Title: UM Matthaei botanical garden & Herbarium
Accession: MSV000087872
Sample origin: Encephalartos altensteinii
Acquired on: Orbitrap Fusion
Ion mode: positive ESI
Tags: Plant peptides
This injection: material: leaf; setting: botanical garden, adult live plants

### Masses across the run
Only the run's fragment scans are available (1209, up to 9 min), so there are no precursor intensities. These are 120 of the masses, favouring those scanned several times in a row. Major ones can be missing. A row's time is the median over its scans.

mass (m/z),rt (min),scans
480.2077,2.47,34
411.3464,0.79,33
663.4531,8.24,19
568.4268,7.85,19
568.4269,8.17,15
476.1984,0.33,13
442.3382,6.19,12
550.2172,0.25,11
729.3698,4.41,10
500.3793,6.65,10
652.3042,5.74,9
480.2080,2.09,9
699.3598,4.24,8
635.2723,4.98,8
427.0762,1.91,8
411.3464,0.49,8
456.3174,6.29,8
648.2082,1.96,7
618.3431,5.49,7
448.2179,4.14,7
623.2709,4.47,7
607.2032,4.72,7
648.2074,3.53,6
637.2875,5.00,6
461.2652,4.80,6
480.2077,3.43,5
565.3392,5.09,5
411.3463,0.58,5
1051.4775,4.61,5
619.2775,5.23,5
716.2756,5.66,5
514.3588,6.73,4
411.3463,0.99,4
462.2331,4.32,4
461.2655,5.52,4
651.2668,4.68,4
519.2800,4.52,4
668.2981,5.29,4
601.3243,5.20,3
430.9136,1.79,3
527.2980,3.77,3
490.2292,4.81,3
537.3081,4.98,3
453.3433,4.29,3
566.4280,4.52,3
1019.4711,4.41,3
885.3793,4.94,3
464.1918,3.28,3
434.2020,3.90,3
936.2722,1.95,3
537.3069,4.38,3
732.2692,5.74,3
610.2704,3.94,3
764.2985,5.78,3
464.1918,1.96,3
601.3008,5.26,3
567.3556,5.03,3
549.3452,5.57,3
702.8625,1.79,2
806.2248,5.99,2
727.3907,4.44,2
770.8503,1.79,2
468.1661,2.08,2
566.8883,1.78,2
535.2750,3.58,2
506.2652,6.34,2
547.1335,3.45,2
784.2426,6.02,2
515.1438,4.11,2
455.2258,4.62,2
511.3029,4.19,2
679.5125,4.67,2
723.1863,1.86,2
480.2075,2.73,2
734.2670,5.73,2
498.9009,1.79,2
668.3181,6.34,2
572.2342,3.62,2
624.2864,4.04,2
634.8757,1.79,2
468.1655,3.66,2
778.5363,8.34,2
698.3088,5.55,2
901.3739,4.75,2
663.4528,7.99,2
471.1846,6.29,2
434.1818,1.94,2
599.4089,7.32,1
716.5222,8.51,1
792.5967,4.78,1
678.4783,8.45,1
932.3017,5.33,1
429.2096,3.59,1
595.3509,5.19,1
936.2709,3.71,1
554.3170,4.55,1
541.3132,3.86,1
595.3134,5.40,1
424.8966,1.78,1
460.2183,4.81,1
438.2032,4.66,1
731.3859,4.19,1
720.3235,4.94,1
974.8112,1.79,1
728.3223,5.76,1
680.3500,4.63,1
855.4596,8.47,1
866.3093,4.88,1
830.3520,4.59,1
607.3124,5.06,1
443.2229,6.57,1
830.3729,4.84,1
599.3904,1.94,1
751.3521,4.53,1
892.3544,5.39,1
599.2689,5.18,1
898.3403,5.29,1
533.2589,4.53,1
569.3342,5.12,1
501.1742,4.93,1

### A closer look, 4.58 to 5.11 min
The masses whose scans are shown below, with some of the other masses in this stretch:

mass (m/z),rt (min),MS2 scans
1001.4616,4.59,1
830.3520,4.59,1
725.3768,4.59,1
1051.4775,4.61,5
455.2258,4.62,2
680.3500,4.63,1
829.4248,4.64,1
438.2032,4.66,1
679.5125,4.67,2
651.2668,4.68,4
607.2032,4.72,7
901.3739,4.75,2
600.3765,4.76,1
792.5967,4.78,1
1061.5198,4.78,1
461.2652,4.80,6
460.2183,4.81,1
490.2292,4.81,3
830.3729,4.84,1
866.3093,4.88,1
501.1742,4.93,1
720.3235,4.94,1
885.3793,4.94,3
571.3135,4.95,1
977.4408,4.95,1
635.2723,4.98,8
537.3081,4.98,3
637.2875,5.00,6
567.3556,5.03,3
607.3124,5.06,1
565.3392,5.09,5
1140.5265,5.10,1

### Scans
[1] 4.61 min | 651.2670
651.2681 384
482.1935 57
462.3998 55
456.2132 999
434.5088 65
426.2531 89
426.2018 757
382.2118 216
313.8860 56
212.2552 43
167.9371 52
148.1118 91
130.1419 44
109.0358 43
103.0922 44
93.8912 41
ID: Ion formula probably C33H39N4O10+. A better scan would help confirm this. (p = 0.71).
Peaks:
  m/z 148.1118 C10H14N+
  m/z 382.2118 C22H28N3O3+
  m/z 426.2018 C23H28N3O5+
  m/z 426.2531 C28H32N3O+
  m/z 456.2132 C24H30N3O6+
  m/z 482.1935 C25H28N3O7+
  m/z 651.2681 precursor

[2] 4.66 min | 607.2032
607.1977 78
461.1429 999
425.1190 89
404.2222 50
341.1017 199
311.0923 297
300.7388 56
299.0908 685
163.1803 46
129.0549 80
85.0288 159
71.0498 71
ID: [M+H]+ of C29H34O14; probably embinin, COc1ccc(-c2cc(=O)c3c(O)c(C4OC(CO)C(O)C(O)C4OC4OC(C)C(O)C(O)C4O)c(OC)cc3o2)cc1 or a near isomer. (p = 0.80).
Peaks:
  m/z 71.0498 C4H7O+
  m/z 85.0288 C4H5O2+
  m/z 129.0549 C6H9O3+
  m/z 299.0908 C17H15O5+
  m/z 311.0923 C18H15O5+
  m/z 341.1017 C19H17O6+
  m/z 461.1429 C23H25O10+
  m/z 607.1977 precursor

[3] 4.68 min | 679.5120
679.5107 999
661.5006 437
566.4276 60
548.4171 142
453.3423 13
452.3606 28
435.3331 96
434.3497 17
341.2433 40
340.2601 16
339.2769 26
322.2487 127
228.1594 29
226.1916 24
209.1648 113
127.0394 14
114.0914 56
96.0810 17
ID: [M+H]+ of C36H66N6O6; best candidate, uncertain: O=C1CCCCCNC(=O)CCCCCNC(=O)CCCCCNC(=O)CCCCCNC(=O)CCCCCNC(=O)CCCCCN1. (p = 0.60). Class: Lactams.
Chance of each structure for C36H66N6O6 [M+H]+:
  O=C1CCCCCNC(=O)CCCCCNC(=O)CCCCCNC(=O)CCCCCNC(=O)CCCCCNC(=O)CCCCCN1 0.60
  not listed 0.40
Peaks:
  m/z 114.0914 C6H12NO+
  m/z 209.1648 C12H21N2O+
  m/z 226.1916 C12H24N3O+
  m/z 228.1594 C12H22NO3+
  m/z 322.2487 C18H32N3O2+
  m/z 341.2433 C18H33N2O4+
  m/z 435.3331 C24H43N4O3+
  m/z 452.3606 C24H46N5O3+
  m/z 548.4171 C30H54N5O4+
  m/z 566.4276 C30H56N5O5+
  m/z 661.5006 C36H65N6O5+ loss of H2O
  m/z 679.5107 precursor

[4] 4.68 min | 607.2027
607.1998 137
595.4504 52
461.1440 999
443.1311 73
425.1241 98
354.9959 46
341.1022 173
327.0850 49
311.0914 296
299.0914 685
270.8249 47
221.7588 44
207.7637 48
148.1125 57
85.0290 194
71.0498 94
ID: [M+H]+ of C29H34O14; probably embinin, COc1ccc(-c2cc(=O)c3c(O)c(C4OC(CO)C(O)C(O)C4OC4OC(C)C(O)C(O)C4O)c(OC)cc3o2)cc1 or a near isomer. (p = 0.80).
Peaks:
  m/z 71.0498 C4H7O+
  m/z 85.0290 C4H5O2+
  m/z 299.0914 C17H15O5+
  m/z 311.0914 C18H15O5+
  m/z 327.0850 C18H15O6+
  m/z 341.1022 C19H17O6+
  m/z 425.1241 C23H21O8+
  m/z 461.1440 C23H25O10+
  m/z 607.1998 precursor

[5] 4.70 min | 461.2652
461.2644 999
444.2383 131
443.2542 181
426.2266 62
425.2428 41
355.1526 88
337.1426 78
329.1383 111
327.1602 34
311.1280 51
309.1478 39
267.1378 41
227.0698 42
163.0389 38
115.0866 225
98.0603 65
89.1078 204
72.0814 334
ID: Ion C25H37N2O6+, likely [M+H]+ of C25H36N2O6; structure open. (p = 0.70).
Peaks:
  m/z 72.0814 C4H10N+
  m/z 89.1078 C4H13N2+
  m/z 98.0603 C5H8NO+
  m/z 115.0866 C5H11N2O+
  m/z 163.0389 C9H7O3+
  m/z 227.0698 C14H11O3+
  m/z 267.1378 C18H19O2+
  m/z 327.1602 C20H23O4+
  m/z 329.1383 C19H21O5+
  m/z 425.2428 C25H33N2O4+ loss of 2 H2O
  m/z 426.2266 C25H32NO5+ loss of H2O + NH3
  m/z 443.2542 C25H35N2O5+ loss of H2O
  m/z 444.2383 C25H34NO6+ loss of NH3
  m/z 461.2644 precursor

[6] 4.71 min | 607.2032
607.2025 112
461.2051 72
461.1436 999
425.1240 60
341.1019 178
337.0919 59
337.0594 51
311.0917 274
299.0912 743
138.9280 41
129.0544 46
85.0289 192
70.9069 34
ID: [M+H]+ of C29H34O14; probably embinin, COc1ccc(-c2cc(=O)c3c(O)c(C4OC(CO)C(O)C(O)C4OC4OC(C)C(O)C(O)C4O)c(OC)cc3o2)cc1 or a near isomer. (p = 0.79).
Peaks:
  m/z 85.0289 C4H5O2+
  m/z 129.0544 C6H9O3+
  m/z 299.0912 C17H15O5+
  m/z 311.0917 C18H15O5+
  m/z 337.0919 C16H17O8+
  m/z 341.1019 C19H17O6+
  m/z 425.1240 C23H21O8+
  m/z 461.1436 C23H25O10+
  m/z 607.2025 precursor

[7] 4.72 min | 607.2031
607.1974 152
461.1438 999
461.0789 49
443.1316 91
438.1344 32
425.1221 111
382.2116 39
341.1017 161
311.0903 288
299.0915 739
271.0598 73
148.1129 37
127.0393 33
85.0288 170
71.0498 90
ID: [M+H]+ of C29H34O14; probably embinin, COc1ccc(-c2cc(=O)c3c(O)c(C4OC(CO)C(O)C(O)C4OC4OC(C)C(O)C(O)C4O)c(OC)cc3o2)cc1 or a near isomer. (p = 0.80).
Peaks:
  m/z 71.0498 C4H7O+
  m/z 85.0288 C4H5O2+
  m/z 271.0598 C15H11O5+
  m/z 299.0915 C17H15O5+
  m/z 311.0903 C18H15O5+
  m/z 341.1017 C19H17O6+
  m/z 425.1221 C23H21O8+
  m/z 461.1438 C23H25O10+
  m/z 607.1974 precursor

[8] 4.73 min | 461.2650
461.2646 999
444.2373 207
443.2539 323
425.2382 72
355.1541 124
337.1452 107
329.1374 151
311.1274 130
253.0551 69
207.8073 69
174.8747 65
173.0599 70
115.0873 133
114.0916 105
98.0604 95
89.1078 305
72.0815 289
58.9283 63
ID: Ion C25H37N2O6+, likely [M+H]+ of C25H36N2O6; structure open. (p = 0.71).
Peaks:
  m/z 72.0815 C4H10N+
  m/z 89.1078 C4H13N2+
  m/z 98.0604 C5H8NO+
  m/z 114.0916 C6H12NO+
  m/z 115.0873 C5H11N2O+
  m/z 173.0599 C11H9O2+
  m/z 329.1374 C19H21O5+
  m/z 443.2539 C25H35N2O5+ loss of H2O
  m/z 444.2373 C25H34NO6+ loss of NH3
  m/z 461.2646 precursor

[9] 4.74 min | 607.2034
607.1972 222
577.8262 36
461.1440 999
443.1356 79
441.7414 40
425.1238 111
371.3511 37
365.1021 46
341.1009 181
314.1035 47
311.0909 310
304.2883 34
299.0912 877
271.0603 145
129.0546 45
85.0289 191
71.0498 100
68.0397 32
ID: [M+H]+ of C29H34O14; probably embinin, COc1ccc(-c2cc(=O)c3c(O)c(C4OC(CO)C(O)C(O)C4OC4OC(C)C(O)C(O)C4O)c(OC)cc3o2)cc1 or a near isomer. (p = 0.80).
Peaks:
  m/z 71.0498 C4H7O+
  m/z 85.0289 C4H5O2+
  m/z 129.0546 C6H9O3+
  m/z 271.0603 C15H11O5+
  m/z 299.0912 C17H15O5+
  m/z 311.0909 C18H15O5+
  m/z 341.1009 C19H17O6+
  m/z 365.1021 C21H17O6+
  m/z 425.1238 C23H21O8+
  m/z 443.1356 C23H23O9+
  m/z 461.1440 C23H25O10+
  m/z 607.1972 precursor

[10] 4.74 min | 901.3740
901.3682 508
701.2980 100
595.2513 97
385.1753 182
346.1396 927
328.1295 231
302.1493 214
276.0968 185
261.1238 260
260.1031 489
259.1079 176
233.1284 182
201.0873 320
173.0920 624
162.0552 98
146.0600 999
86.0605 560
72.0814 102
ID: Low-mass fragments fit 173.0920 C7H13N2O3+, 86.0605 C4H8NO+, 72.0814 C4H10N+.

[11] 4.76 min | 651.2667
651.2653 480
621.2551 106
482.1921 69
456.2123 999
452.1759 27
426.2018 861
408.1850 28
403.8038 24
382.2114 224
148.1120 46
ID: Ion C33H39N4O10+, likely [M+H]+ of C33H38N4O10; structure open. A better scan would help confirm this. (p = 0.72).
Peaks:
  m/z 148.1120 C10H14N+
  m/z 382.2114 C22H28N3O3+
  m/z 426.2018 C23H28N3O5+
  m/z 456.2123 C24H30N3O6+
  m/z 482.1921 C25H28N3O7+
  m/z 621.2551 C32H37N4O9+ loss of CH2O
  m/z 651.2653 precursor

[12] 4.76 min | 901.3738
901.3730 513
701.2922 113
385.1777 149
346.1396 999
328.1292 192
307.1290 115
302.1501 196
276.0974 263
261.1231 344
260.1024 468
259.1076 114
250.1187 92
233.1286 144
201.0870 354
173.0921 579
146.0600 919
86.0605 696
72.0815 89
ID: Low-mass fragments fit 173.0921 C7H13N2O3+, 86.0605 C4H8NO+, 72.0815 C4H10N+.

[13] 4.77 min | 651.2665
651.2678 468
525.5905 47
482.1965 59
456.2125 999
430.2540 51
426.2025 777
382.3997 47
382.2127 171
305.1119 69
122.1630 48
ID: Ion C33H39N4O10+, likely [M+H]+ of C33H38N4O10; structure open. A better scan would help confirm this. (p = 0.84).
Peaks:
  m/z 382.2127 C22H28N3O3+
  m/z 426.2025 C23H28N3O5+
  m/z 456.2125 C24H30N3O6+
  m/z 482.1965 C30H28NO5+
  m/z 651.2678 precursor

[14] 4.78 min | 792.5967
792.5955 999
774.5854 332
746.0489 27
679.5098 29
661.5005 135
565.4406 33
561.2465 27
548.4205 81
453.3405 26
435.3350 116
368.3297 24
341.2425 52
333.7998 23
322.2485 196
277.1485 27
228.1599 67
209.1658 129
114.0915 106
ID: Precursor loses H2O to 774.5854. Low-mass fragments fit 114.0915 C6H12NO+.

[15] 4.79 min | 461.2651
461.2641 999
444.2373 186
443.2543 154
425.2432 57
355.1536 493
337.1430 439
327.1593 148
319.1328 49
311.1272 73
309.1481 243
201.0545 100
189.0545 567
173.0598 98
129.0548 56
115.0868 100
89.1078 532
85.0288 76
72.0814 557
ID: Ion formula probably C25H37N2O6+. (p = 0.65).
Peaks:
  m/z 72.0814 C4H10N+
  m/z 85.0288 C4H5O2+
  m/z 89.1078 C4H13N2+
  m/z 115.0868 C5H11N2O+
  m/z 129.0548 C6H9O3+
  m/z 173.0598 C11H9O2+
  m/z 189.0545 C11H9O3+
  m/z 201.0545 C12H9O3+
  m/z 327.1593 C20H23O4+
  m/z 425.2432 C25H33N2O4+ loss of 2 H2O
  m/z 443.2543 C25H35N2O5+ loss of H2O
  m/z 444.2373 C25H34NO6+ loss of NH3
  m/z 461.2641 precursor

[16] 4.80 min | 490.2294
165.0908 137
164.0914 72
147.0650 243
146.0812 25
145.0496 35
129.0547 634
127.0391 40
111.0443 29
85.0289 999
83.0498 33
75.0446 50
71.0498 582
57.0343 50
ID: [M+NH4]+ of C22H32O11; a weak lead is Eugenol rutinoside, C=CCc1ccc(OC2OC(COC3OC(C)C(O)C(O)C3O)C(O)C(O)C2O)c(OC)c1 or something close to it. (p = 0.52).
Chance of each structure for C22H32O11 [M+NH4]+:
  Eugenol rutinoside, C=CCc1ccc(OC2OC(COC3OC(C)C(O)C(O)C3O)C(O)C(O)C2O)c(OC)c1 0.35
  not listed 0.65
Peaks:
  m/z 57.0343 C3H5O+
  m/z 71.0498 C4H7O+
  m/z 75.0446 C3H7O2+
  m/z 85.0289 C4H5O2+
  m/z 129.0547 C6H9O3+
  m/z 147.0650 C6H11O4+
  m/z 164.0914 C6H14NO4+
  m/z 165.0908 C10H13O2+

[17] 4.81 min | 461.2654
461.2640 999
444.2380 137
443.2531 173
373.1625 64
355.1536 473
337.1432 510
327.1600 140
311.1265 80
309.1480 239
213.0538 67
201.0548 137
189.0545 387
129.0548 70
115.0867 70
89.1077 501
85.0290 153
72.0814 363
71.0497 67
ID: Ion formula probably C25H37N2O6+. (p = 0.65).
Peaks:
  m/z 71.0497 C4H7O+
  m/z 72.0814 C4H10N+
  m/z 85.0290 C4H5O2+
  m/z 89.1077 C4H13N2+
  m/z 115.0867 C5H11N2O+
  m/z 129.0548 C6H9O3+
  m/z 189.0545 C11H9O3+
  m/z 201.0548 C12H9O3+
  m/z 213.0538 C13H9O3+
  m/z 327.1600 C20H23O4+
  m/z 443.2531 C25H35N2O5+ loss of H2O
  m/z 444.2380 C25H34NO6+ loss of NH3
  m/z 461.2640 precursor

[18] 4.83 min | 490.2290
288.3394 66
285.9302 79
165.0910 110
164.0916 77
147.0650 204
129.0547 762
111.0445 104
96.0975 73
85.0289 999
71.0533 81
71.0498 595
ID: [M+NH4]+ of C22H32O11; a weak lead is Eugenol rutinoside, C=CCc1ccc(OC2OC(COC3OC(C)C(O)C(O)C3O)C(O)C(O)C2O)c(OC)c1 or something close to it. (p = 0.52).
Chance of each structure for C22H32O11 [M+NH4]+:
  Eugenol rutinoside, C=CCc1ccc(OC2OC(COC3OC(C)C(O)C(O)C3O)C(O)C(O)C2O)c(OC)c1 0.35
  not listed 0.65
Peaks:
  m/z 71.0498 C4H7O+
  m/z 85.0289 C4H5O2+
  m/z 111.0445 C6H7O2+
  m/z 129.0547 C6H9O3+
  m/z 147.0650 C6H11O4+
  m/z 164.0916 C6H14NO4+
  m/z 165.0910 C10H13O2+

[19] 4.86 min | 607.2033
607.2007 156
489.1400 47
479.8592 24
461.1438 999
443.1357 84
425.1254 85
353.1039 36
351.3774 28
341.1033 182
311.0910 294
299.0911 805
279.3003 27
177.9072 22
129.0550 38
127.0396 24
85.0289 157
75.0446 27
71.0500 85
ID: [M+H]+ of C29H34O14; probably embinin, COc1ccc(-c2cc(=O)c3c(O)c(C4OC(CO)C(O)C(O)C4OC4OC(C)C(O)C(O)C4O)c(OC)cc3o2)cc1 or a near isomer. (p = 0.80).
Peaks:
  m/z 71.0500 C4H7O+
  m/z 85.0289 C4H5O2+
  m/z 299.0911 C17H15O5+
  m/z 311.0910 C18H15O5+
  m/z 341.1033 C19H17O6+
  m/z 425.1254 C23H21O8+
  m/z 443.1357 C23H23O9+
  m/z 461.1438 C23H25O10+
  m/z 489.1400 C24H25O11+
  m/z 607.2007 precursor

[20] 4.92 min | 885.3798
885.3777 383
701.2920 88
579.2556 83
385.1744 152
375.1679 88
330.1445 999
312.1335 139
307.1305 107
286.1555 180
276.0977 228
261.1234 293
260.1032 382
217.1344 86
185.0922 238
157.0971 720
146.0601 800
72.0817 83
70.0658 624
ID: Low-mass fragments fit 72.0817 C4H10N+, 70.0658 C4H8N+. Commonly read as 70.0658 (proline immonium), though other structures fit.

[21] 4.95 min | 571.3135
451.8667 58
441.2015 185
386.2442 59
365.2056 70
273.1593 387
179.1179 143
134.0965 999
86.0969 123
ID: Low-mass fragments fit 134.0965 C9H12N+, 86.0969 C5H12N+.

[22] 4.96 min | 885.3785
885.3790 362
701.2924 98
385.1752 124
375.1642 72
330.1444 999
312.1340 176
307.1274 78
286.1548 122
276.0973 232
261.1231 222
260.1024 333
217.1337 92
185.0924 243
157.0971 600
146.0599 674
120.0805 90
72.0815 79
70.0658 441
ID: Low-mass fragments fit 120.0805 C8H10N+, 72.0815 C4H10N+, 70.0658 C4H8N+. Commonly read as 70.0658 (proline immonium), though other structures fit.

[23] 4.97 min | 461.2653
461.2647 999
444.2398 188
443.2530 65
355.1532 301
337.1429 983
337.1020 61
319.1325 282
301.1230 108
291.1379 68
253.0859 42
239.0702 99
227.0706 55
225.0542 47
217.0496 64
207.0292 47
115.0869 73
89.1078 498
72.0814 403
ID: Precursor loses NH3 to 444.2398. Low-mass fragments fit 115.0869 C5H11N2O+, 89.1078 C4H13N2+, 72.0814 C4H10N+.

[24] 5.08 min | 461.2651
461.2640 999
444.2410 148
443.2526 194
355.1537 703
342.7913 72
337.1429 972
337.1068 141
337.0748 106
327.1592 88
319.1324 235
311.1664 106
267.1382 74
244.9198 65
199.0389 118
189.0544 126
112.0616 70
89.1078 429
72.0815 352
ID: Low-mass fragments fit 89.1078 C4H13N2+, 72.0815 C4H10N+.

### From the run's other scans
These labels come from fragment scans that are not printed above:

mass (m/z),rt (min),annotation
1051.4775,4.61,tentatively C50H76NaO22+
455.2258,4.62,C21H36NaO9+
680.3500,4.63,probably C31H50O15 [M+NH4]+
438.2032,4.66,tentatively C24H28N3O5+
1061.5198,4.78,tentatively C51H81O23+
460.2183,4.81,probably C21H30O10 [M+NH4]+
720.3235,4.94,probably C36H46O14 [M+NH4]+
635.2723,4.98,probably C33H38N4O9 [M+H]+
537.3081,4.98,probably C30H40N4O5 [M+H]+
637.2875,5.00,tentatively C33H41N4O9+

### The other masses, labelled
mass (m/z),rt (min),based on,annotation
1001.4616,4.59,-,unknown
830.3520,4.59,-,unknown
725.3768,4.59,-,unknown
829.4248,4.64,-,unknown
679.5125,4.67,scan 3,"tentatively O=C1CCCCCNC(=O)CCCCCNC(=O)CCCCCNC(=O)CCCCCNC(=O)CCCCCNC(=O)CCCCCN1, C36H66N6O6 [M+H]+, usually a lab contaminant"
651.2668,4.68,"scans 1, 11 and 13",probably C33H38N4O10 [M+H]+
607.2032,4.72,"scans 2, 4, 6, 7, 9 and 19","likely embinin or an isomer, C29H34O14 [M+H]+"
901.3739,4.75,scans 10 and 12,unknown
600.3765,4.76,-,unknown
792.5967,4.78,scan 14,unknown
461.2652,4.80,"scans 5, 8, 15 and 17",probably C25H36N2O6 [M+H]+
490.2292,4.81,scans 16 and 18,"tentatively Eugenol rutinoside or an isomer, C22H32O11 [M+NH4]+"
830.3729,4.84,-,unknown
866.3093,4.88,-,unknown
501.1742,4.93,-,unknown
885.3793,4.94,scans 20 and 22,unknown
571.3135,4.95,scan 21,unknown
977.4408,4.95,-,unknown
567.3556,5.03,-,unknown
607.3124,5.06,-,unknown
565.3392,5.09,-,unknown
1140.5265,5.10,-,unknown